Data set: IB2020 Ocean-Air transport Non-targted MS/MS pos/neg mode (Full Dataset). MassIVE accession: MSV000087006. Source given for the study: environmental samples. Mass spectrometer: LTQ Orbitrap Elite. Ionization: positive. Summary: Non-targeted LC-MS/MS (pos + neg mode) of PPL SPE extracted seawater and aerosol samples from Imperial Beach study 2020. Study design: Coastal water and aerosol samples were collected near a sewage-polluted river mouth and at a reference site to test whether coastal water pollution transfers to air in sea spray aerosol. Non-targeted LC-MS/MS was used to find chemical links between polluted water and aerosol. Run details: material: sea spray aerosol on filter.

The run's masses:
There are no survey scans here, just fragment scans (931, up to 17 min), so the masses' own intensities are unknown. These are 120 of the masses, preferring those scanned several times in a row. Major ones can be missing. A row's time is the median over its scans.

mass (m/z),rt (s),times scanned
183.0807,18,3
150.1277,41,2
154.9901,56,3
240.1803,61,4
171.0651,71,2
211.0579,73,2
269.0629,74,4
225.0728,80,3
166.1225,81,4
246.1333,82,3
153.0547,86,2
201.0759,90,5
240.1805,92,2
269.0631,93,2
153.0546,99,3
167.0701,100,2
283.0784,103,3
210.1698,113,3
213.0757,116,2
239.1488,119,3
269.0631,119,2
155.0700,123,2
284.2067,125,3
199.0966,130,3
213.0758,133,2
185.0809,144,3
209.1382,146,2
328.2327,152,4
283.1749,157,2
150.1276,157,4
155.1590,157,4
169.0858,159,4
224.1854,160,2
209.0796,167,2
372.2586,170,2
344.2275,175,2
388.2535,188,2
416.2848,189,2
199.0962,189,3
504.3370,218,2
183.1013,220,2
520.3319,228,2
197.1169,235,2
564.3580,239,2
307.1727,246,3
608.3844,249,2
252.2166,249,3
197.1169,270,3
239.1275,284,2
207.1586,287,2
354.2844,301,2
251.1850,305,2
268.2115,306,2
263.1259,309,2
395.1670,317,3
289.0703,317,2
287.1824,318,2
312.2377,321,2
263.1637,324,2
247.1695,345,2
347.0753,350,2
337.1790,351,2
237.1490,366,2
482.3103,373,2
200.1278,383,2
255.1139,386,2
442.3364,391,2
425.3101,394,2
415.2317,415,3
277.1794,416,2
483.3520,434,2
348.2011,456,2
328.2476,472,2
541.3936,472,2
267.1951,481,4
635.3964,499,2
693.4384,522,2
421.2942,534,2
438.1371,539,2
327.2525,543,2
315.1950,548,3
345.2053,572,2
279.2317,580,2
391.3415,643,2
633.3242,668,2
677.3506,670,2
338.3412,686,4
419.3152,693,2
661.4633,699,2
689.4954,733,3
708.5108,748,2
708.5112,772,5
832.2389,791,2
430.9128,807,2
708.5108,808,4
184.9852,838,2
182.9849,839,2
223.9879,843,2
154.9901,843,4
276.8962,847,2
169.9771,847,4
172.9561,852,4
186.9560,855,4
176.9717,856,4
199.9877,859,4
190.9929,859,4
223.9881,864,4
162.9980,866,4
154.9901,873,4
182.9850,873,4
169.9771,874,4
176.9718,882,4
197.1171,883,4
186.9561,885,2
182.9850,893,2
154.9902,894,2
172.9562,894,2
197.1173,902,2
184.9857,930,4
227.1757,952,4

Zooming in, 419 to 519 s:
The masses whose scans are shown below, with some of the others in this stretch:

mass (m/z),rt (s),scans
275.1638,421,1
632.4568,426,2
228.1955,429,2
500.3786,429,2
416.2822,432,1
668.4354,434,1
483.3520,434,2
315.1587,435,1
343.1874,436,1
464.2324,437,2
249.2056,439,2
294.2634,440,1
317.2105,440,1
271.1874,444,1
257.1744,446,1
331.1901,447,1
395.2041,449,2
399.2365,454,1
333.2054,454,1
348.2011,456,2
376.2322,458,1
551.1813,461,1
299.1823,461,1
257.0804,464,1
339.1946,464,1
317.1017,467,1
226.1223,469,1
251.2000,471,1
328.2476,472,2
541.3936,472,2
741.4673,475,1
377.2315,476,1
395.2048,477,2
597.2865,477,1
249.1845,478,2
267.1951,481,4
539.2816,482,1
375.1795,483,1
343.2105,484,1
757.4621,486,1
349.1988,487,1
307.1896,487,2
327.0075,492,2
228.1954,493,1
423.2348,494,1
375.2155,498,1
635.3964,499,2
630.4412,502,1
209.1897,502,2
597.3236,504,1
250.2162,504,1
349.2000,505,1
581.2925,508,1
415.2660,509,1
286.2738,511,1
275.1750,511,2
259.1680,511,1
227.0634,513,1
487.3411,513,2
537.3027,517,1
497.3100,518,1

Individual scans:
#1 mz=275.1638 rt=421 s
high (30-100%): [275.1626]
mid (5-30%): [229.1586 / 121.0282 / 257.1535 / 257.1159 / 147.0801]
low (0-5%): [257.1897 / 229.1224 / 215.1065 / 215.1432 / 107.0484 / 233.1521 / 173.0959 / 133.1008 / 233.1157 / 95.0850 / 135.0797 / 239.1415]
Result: Ion formula C17H23O3+; adduct and structure open.
Peak assignments:
  95.0850 C7H11+
  107.0484 C7H7O+
  121.0282 C7H5O2+
  133.1008 C10H13+
  135.0797 C9H11O+
  147.0801 C10H11O+
  173.0959 C12H13O+
  215.1065 C14H15O2+ (loss of C3H8O)
  215.1432 C15H19O+ (loss of C2H4O2)
  229.1224 C15H17O2+ (loss of C2H6O)
  229.1586 C16H21O+ (loss of CH2O2)
  257.1535 C17H21O2+ (loss of H2O)
  275.1626 C17H23O3+ (precursor)

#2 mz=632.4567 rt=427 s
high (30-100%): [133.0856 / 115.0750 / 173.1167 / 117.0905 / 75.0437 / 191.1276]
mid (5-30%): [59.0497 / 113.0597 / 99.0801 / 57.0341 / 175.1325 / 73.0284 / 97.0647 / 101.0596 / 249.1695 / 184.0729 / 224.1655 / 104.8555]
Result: Ion C30H66NO12+, likely [M+NH4]+ of C30H62O12; structure open.
Peak assignments:
  57.0341 C3H5O+
  59.0497 C3H7O+
  73.0284 C3H5O2+
  75.0437 C3H7O2+
  97.0647 C6H9O+
  99.0801 C6H11O+
  101.0596 C5H9O2+
  113.0597 C6H9O2+
  115.0750 C6H11O2+
  117.0905 C6H13O2+
  133.0856 C6H13O3+
  173.1167 C9H17O3+
  175.1325 C9H19O3+
  191.1276 C9H19O4+
  249.1695 C12H25O5+

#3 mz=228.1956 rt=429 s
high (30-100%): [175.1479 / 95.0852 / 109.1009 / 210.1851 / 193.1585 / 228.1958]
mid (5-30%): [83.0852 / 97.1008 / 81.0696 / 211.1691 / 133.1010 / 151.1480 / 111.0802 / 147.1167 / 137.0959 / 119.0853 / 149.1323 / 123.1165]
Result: Ion formula C13H26NO2+; adduct and structure open.
Peak assignments:
  81.0696 C6H9+
  83.0852 C6H11+
  95.0852 C7H11+
  97.1008 C7H13+
  109.1009 C8H13+
  111.0802 C7H11O+
  119.0853 C9H11+
  123.1165 C9H15+
  133.1010 C10H13+
  147.1167 C11H15+
  149.1323 C11H17+
  151.1480 C11H19+ (loss of C2H7NO2)
  175.1479 C13H19+ (loss of 2 H2O + NH3)
  193.1585 C13H21O+ (loss of H2O + NH3)
  210.1851 C13H24NO+ (loss of H2O)
  211.1691 C13H23O2+ (loss of NH3)
  228.1958 C13H26NO2+ (precursor)

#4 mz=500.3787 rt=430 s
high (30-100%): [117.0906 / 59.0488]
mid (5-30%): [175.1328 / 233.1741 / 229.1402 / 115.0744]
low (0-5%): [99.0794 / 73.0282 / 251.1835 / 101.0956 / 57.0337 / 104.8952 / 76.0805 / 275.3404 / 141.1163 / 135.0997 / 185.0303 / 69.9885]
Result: Likely PPG (8), CC(O)COC(C)COC(C)COC(C)COC(C)COC(C)COC(C)COC(C)CO (C24H50O9, [M+NH4]+). Class: Organooxygen compounds.
Peak assignments:
  59.0488 C3H7O+
  73.0282 C3H5O2+
  99.0794 C6H11O+
  115.0744 C6H11O2+
  117.0906 C6H13O2+
  175.1328 C9H19O3+
  233.1741 C12H25O4+
Candidates for C24H50O9 [M+NH4]+, with the chance of each:
  PPG (8), CC(O)COC(C)COC(C)COC(C)COC(C)COC(C)COC(C)COC(C)CO 71%
  CC(O)COC(C)COC(C)COC(C)COCC(C)OCC(C)OCC(C)OCC(C)O 6%
  something else 23%

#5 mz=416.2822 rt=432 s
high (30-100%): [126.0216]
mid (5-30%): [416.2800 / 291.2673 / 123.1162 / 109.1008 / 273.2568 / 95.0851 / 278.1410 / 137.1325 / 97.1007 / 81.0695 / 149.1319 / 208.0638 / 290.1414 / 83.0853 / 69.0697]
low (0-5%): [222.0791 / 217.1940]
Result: [M+H]+ of C22H41NO4S. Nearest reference: FA 20:2 amide of taurine; the fit is partial.
Peak assignments:
  81.0695 C6H9+
  83.0853 C6H11+
  95.0851 C7H11+
  97.1007 C7H13+
  109.1008 C8H13+
  123.1162 C9H15+
  126.0216 C2H8NO3S+
  137.1325 C10H17+
  149.1319 C11H17+
  273.2568 C20H33+
  291.2673 C20H35O+
  416.2800 C22H42NO4S+ (precursor)

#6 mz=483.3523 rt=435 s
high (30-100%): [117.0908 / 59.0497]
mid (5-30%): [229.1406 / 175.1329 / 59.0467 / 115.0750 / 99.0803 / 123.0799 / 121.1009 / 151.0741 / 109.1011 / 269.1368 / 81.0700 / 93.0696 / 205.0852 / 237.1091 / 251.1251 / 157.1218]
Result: Tentatively PPG (8), CC(O)COC(C)COC(C)COC(C)COC(C)COC(C)COC(C)COC(C)CO (C24H50O9, [M+H]+).
Peak assignments:
  59.0497 C3H7O+
  81.0700 C6H9+
  93.0696 C7H9+
  99.0803 C6H11O+
  109.1011 C8H13+
  115.0750 C6H11O2+
  117.0908 C6H13O2+
  121.1009 C9H13+
  123.0799 C8H11O+
  151.0741 C9H11O2+
  157.1218 C9H17O2+
  175.1329 C9H19O3+
  205.0852 C12H13O3+
Candidates for C24H50O9 [M+H]+, with the chance of each:
  PPG (8), CC(O)COC(C)COC(C)COC(C)COC(C)COC(C)COC(C)COC(C)CO 63%
  something else 37%

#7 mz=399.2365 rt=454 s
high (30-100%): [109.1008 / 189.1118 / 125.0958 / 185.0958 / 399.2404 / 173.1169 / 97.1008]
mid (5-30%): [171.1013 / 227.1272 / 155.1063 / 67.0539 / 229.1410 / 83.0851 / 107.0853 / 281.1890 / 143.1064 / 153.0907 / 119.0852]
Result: Candidate ion formulas, none certain: C21H35O7+, score 0.80. Under C21H35O7+: fragments: 281.1890 C20H25O+, 227.1272 C12H19O4+, 189.1118 C9H17O4+, 185.0958 C13H13O+, 173.1169 C9H17O3+, 171.1013 C9H15O3+, 155.1063 C9H15O2+, 153.0907 C9H13O2+, 143.1064 C8H15O2+, 125.0958 C8H13O+, 119.0852 C9H11+, 109.1008 C8H13+, 107.0853 C8H11+, 97.1008 C7H13+, 83.0851 C6H11+, 67.0539 C5H7+.

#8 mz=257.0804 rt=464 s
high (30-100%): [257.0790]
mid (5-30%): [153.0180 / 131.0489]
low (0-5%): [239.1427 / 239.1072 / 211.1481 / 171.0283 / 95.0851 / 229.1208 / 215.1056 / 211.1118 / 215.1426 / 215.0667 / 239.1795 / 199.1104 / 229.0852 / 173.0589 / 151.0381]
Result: Ion C15H13O4+, likely [M+H]+ of C15H12O4; structure open.
Peak assignments:
  131.0489 C9H7O+
  151.0381 C8H7O3+
  153.0180 C7H5O4+
  173.0589 C11H9O2+ (loss of C4H4O2)
  229.0852 C14H13O3+ (loss of CO)
  257.0790 C15H13O4+ (precursor)

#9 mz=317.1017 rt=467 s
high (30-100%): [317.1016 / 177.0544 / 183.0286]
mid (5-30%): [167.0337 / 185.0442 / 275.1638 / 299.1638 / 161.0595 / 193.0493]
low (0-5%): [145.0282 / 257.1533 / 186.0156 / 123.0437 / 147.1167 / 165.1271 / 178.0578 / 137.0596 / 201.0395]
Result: Ion C17H17O6+, likely [M+H]+ of C17H16O6; structure open.
Peak assignments:
  145.0282 C9H5O2+
  161.0595 C10H9O2+
  167.0337 C8H7O4+
  177.0544 C10H9O3+
  183.0286 C8H7O5+
  185.0442 C8H9O5+
  193.0493 C10H9O4+
  317.1016 C17H17O6+ (precursor)

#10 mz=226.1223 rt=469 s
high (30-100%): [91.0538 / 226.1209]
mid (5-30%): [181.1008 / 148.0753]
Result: Ion C15H16NO+, likely [M+H]+ of C15H15NO; structure open.
Peak assignments:
  91.0538 C7H7+
  148.0753 C9H10NO+ (loss of C6H6)
  181.1008 C14H13+ (loss of CH3NO)
  226.1209 C15H16NO+ (precursor)
Candidates for C15H15NO [M+H]+, with the chance of each:
  N,N-dibenzylformamide, O=CN(Cc1ccccc1)Cc1ccccc1 35%
  N-Benzyl-2-phenylacetamide, O=C(Cc1ccccc1)NCc1ccccc1 12%
  something else 53%

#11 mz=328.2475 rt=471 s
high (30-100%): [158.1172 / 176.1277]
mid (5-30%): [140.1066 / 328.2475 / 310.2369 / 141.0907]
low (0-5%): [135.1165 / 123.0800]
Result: C18H33NO4, [M+H]+: CC(C)CC1NC(=O)CCCCCCCC(C)OC(=O)CC1O or an isomer (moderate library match).
Peak assignments:
  123.0800 C8H11O+
  135.1165 C10H15+
  140.1066 C8H14NO+
  158.1172 C8H16NO2+
  176.1277 C8H18NO3+
  310.2369 C18H32NO3+ (loss of H2O)
  328.2475 C18H34NO4+ (precursor)

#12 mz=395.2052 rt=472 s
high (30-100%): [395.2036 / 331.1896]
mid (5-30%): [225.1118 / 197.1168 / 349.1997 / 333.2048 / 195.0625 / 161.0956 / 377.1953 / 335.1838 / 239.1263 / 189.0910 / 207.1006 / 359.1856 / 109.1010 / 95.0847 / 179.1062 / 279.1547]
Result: Best formula C21H30O7 as [M+H]+; not identified further.
Peak assignments:
  95.0847 C7H11+
  109.1010 C8H13+
  161.0956 C11H13O+
  179.1062 C11H15O2+
  189.0910 C12H13O2+
  197.1168 C11H17O3+
  207.1006 C12H15O3+
  225.1118 C12H17O4+
  331.1896 C20H27O4+ (loss of CH2O2 + H2O)
  333.2048 C20H29O4+ (loss of CH2O3)
  335.1838 C19H27O5+ (loss of C2H4O2)
  349.1997 C20H29O5+ (loss of CH2O2)
  359.1856 C21H27O5+ (loss of 2 H2O)
  377.1953 C21H29O6+ (loss of H2O)
  395.2036 C21H31O7+ (precursor)

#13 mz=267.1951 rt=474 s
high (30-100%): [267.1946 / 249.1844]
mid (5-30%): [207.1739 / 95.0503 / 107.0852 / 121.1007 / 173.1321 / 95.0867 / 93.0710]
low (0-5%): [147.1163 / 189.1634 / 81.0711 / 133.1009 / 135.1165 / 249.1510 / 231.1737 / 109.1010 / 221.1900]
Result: Ion C16H27O3+, likely [M+H]+ of C16H26O3; structure open.
Peak assignments:
  107.0852 C8H11+
  109.1010 C8H13+
  121.1007 C9H13+
  133.1009 C10H13+
  135.1165 C10H15+
  147.1163 C11H15+
  173.1321 C13H17+
  189.1634 C14H21+ (loss of C2H6O3)
  207.1739 C14H23O+ (loss of C2H4O2)
  221.1900 C15H25O+ (loss of CH2O2)
  231.1737 C16H23O+ (loss of 2 H2O)
  249.1844 C16H25O2+ (loss of H2O)
  267.1946 C16H27O3+ (precursor)

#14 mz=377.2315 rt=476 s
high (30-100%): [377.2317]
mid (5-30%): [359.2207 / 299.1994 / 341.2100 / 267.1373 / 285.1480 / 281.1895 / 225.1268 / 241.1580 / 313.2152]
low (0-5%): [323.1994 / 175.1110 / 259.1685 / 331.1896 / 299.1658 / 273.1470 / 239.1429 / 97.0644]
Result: Ion formula C22H33O5+; adduct and structure open.
Peak assignments:
  97.0644 C6H9O+
  175.1110 C12H15O+
  241.1580 C17H21O+
  259.1685 C17H23O2+
  273.1470 C17H21O3+
  281.1895 C20H25O+
  299.1994 C20H27O2+ (loss of C2H6O3)
  313.2152 C21H29O2+ (loss of CH2O2 + H2O)
  323.1994 C22H27O2+ (loss of 3 H2O)
  331.1896 C20H27O4+ (loss of C2H6O)
  341.2100 C22H29O3+ (loss of 2 H2O)
  359.2207 C22H31O4+ (loss of H2O)
  377.2317 C22H33O5+ (precursor)

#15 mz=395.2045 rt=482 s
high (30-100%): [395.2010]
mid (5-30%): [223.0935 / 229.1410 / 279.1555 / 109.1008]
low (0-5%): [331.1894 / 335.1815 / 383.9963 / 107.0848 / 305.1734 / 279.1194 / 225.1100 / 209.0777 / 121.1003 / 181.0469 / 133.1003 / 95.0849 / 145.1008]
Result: Neutral losses: CH2O2 + H2O to 331.1894. Small ions: 145.1008 C11H13+, 109.1008 C8H13+, 95.0849 C7H11+.

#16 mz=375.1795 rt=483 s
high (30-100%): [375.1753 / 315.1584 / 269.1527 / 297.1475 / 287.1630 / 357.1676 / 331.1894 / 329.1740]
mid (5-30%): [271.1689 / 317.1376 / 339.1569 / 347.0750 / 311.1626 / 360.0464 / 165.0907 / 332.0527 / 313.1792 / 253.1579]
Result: Ion C21H27O6+, likely [M+H]+ of C21H26O6; structure open.
Peak assignments:
  165.0907 C10H13O2+
  253.1579 C18H21O+
  269.1527 C18H21O2+
  271.1689 C18H23O2+
  287.1630 C18H23O3+ (loss of C3H4O3)
  297.1475 C19H21O3+ (loss of C2H6O3)
  311.1626 C20H23O3+ (loss of CH2O2 + H2O)
  313.1792 C20H25O3+ (loss of CH2O3)
  315.1584 C19H23O4+ (loss of C2H4O2)
  317.1376 C18H21O5+ (loss of C3H6O)
  329.1740 C20H25O4+ (loss of CH2O2)
  331.1894 C20H27O4+ (loss of CO2)
  375.1753 C21H27O6+ (precursor)

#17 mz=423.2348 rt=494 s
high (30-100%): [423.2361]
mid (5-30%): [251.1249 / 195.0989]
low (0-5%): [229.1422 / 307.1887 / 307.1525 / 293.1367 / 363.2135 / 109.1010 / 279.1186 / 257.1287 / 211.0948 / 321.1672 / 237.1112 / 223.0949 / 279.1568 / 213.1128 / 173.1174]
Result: Ion C21H36NaO7+, likely [M+Na]+ of C21H36O7; structure open.
Peak assignments:
  109.1010 C8H13+
  173.1174 C9H17O3+
  195.0989 C9H16NaO3+
  229.1422 C12H21O4+
  237.1112 C13H17O4+
  251.1249 C12H20NaO4+
  279.1568 C14H24NaO4+
  321.1672 C16H26NaO5+
  363.2135 C19H32NaO5+ (loss of C2H4O2)
  423.2361 C21H36NaO7+ (precursor)

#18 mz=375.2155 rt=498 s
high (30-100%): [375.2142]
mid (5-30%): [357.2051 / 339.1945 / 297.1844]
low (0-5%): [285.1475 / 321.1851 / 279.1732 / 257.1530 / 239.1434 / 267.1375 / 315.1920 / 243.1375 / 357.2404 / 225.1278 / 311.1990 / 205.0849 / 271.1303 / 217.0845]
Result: Ion formula C22H31O5+; adduct and structure open.
Peak assignments:
  205.0849 C12H13O3+
  217.0845 C13H13O3+
  225.1278 C16H17O+
  239.1434 C17H19O+
  243.1375 C16H19O2+
  257.1530 C17H21O2+
  279.1732 C20H23O+
  285.1475 C18H21O3+ (loss of C4H10O2)
  297.1844 C20H25O2+ (loss of C2H6O3)
  311.1990 C21H27O2+ (loss of CH2O2 + H2O)
  321.1851 C22H25O2+ (loss of 3 H2O)
  339.1945 C22H27O3+ (loss of 2 H2O)
  357.2051 C22H29O4+ (loss of H2O)
  375.2142 C22H31O5+ (precursor)

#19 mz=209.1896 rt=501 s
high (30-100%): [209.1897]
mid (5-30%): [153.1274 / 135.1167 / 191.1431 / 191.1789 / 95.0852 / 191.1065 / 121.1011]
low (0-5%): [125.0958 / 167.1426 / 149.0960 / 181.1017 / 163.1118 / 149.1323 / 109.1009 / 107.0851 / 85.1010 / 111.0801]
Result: Ion formula C14H25O+; adduct and structure open.
Peak assignments:
  85.1010 C6H13+
  95.0852 C7H11+
  107.0851 C8H11+
  109.1009 C8H13+
  111.0801 C7H11O+ (loss of C7H14)
  121.1011 C9H13+ (loss of C5H12O)
  125.0958 C8H13O+ (loss of C6H12)
  135.1167 C10H15+ (loss of C4H10O)
  149.1323 C11H17+ (loss of C3H8O)
  153.1274 C10H17O+ (loss of C4H8)
  167.1426 C11H19O+ (loss of C3H6)
  191.1789 C14H23+ (loss of H2O)
  209.1897 C14H25O+ (precursor)

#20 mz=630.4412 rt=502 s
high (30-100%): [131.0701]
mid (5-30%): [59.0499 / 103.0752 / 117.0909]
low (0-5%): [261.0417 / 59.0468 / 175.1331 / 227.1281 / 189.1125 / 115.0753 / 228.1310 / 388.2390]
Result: Ion C30H64NO12+, likely [M+NH4]+ of C30H60O12; structure open.
Peak assignments:
  59.0499 C3H7O+
  103.0752 C5H11O2+
  117.0909 C6H13O2+
  131.0701 C6H11O3+
Candidates for C30H60O12 [M+NH4]+, with the chance of each:
  CC(O)COC(C)COC(C)COC(C)COC(C)COC(C)COC(C)COC(C)COC(C)COC(C)C(=O)O (in silico) 9%
  CC(O)COC(C)COC(C)COC(C)COC(C)COC(C)COC(C)COC(C)COC(C)COCCC(=O)O 6%
  something else 85%

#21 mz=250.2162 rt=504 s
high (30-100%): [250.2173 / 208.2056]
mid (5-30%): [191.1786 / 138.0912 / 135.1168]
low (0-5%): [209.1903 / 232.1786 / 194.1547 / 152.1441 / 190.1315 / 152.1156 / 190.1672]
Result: Ion formula C16H28NO+; adduct and structure open.
Peak assignments:
  135.1168 C10H15+
  138.0912 C8H12NO+
  191.1786 C14H23+ (loss of C2H5NO)
  208.2056 C14H26N+ (loss of C2H2O)
  209.1903 C14H25O+ (loss of C2H3N)
  250.2173 C16H28NO+ (precursor)

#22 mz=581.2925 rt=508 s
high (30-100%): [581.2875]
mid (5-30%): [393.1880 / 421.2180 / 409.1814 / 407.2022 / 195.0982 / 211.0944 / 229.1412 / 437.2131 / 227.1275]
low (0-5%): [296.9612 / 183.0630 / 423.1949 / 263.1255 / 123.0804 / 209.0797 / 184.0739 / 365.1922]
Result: Small ions: 123.0804 C8H11O+.

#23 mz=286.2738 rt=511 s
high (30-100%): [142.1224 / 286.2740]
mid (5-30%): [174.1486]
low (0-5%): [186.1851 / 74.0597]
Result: Ion formula C17H36NO2+; adduct and structure open.
Peak assignments:
  142.1224 C8H16NO+
  174.1486 C9H20NO2+
  286.2740 C17H36NO2+ (precursor)

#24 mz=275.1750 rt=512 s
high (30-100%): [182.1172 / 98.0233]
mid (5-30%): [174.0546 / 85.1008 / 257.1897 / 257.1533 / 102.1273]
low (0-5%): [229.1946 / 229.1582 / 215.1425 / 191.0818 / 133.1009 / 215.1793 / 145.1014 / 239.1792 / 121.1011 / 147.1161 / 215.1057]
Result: Ion C16H23N2O2+, likely [M+H]+ of C16H22N2O2; structure open. Class: Benzene and substituted derivatives.
Peak assignments:
  85.1008 C6H13+
  98.0233 C4H4NO2+
  102.1273 C6H16N+
  174.0546 C10H8NO2+
  182.1172 C10H16NO2+ (loss of C6H7N)

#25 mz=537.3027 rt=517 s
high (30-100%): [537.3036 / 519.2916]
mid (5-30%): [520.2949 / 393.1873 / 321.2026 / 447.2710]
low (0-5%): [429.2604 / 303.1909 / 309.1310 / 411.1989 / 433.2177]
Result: Ion C27H46NaO9+, likely [M+Na]+ of C27H46O9; structure open.
Peak assignments:
  321.2026 C17H30NaO4+
  393.1873 C19H30NaO7+
  429.2604 C24H38NaO5+
  447.2710 C24H40NaO6+ (loss of C3H6O3)
  519.2916 C27H44NaO8+ (loss of H2O)
  537.3036 C27H46NaO9+ (precursor)

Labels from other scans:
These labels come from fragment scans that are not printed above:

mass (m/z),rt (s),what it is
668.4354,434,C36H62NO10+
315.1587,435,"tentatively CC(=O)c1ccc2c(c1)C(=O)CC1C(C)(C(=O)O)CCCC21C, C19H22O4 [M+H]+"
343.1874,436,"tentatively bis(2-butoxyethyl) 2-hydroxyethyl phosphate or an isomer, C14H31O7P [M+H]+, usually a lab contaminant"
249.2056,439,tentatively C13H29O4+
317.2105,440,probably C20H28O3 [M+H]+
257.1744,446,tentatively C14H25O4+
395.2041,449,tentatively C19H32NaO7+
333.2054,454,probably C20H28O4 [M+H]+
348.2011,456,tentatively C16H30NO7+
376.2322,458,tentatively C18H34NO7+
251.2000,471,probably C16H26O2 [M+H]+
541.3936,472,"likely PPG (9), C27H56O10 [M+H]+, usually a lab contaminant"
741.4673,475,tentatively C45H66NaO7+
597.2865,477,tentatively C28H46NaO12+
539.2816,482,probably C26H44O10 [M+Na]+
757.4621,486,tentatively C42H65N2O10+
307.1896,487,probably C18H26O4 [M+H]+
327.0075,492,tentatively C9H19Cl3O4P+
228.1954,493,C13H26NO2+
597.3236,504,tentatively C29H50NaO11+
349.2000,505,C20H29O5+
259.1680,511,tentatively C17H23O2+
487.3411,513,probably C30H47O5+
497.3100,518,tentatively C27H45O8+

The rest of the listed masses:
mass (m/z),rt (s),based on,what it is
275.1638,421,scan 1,C17H23O3+
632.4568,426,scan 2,probably C30H62O12 [M+NH4]+
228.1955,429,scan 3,C13H26NO2+
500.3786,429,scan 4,"likely PPG (8), C24H50O9 [M+NH4]+, usually a lab contaminant"
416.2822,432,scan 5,"tentatively FA 20:2 amide of taurine or an isomer, C22H41NO4S [M+H]+"
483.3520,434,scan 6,"tentatively PPG (8), C24H50O9 [M+H]+, usually a lab contaminant"
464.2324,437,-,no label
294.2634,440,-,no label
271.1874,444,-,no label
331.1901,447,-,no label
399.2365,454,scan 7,no label
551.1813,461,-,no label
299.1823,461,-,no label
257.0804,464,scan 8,probably C15H12O4 [M+H]+
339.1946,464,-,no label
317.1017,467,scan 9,probably C17H16O6 [M+H]+
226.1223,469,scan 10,probably C15H15NO [M+H]+
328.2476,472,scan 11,"tentatively CC(C)CC1NC(=O)CCCCCCCC(C)OC(=O)CC1O or an isomer, C18H33NO4 [M+H]+"
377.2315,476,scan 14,C22H33O5+
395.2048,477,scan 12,probably C21H30O7 [M+H]+
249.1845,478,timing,probably [M+H-H2O]+ of the molecule that gives 267.1951 (C16H26O3)
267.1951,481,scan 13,probably C16H26O3 [M+H]+
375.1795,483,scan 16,probably C21H26O6 [M+H]+
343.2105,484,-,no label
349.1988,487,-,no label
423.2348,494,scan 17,probably C21H36O7 [M+Na]+
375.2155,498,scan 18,C22H31O5+
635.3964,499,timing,probably [M+Na]+ of the molecule that gives 630.4412 (C30H60O12)
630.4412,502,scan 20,probably C30H60O12 [M+NH4]+
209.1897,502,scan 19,C14H25O+
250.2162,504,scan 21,C16H28NO+
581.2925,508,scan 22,no label
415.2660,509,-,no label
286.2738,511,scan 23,C17H36NO2+
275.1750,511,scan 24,probably C16H22N2O2 [M+H]+
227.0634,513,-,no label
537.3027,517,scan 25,probably C27H46O9 [M+Na]+

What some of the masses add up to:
- At 481 s, 2 masses probably come from one molecule, C16H26O3: 267.1951 [M+H]+ and 249.1845 [M+H-H2O]+.
- At 502 s, 2 masses probably come from one molecule, C30H60O12: 630.4412 [M+NH4]+ and 635.3964 [M+Na]+.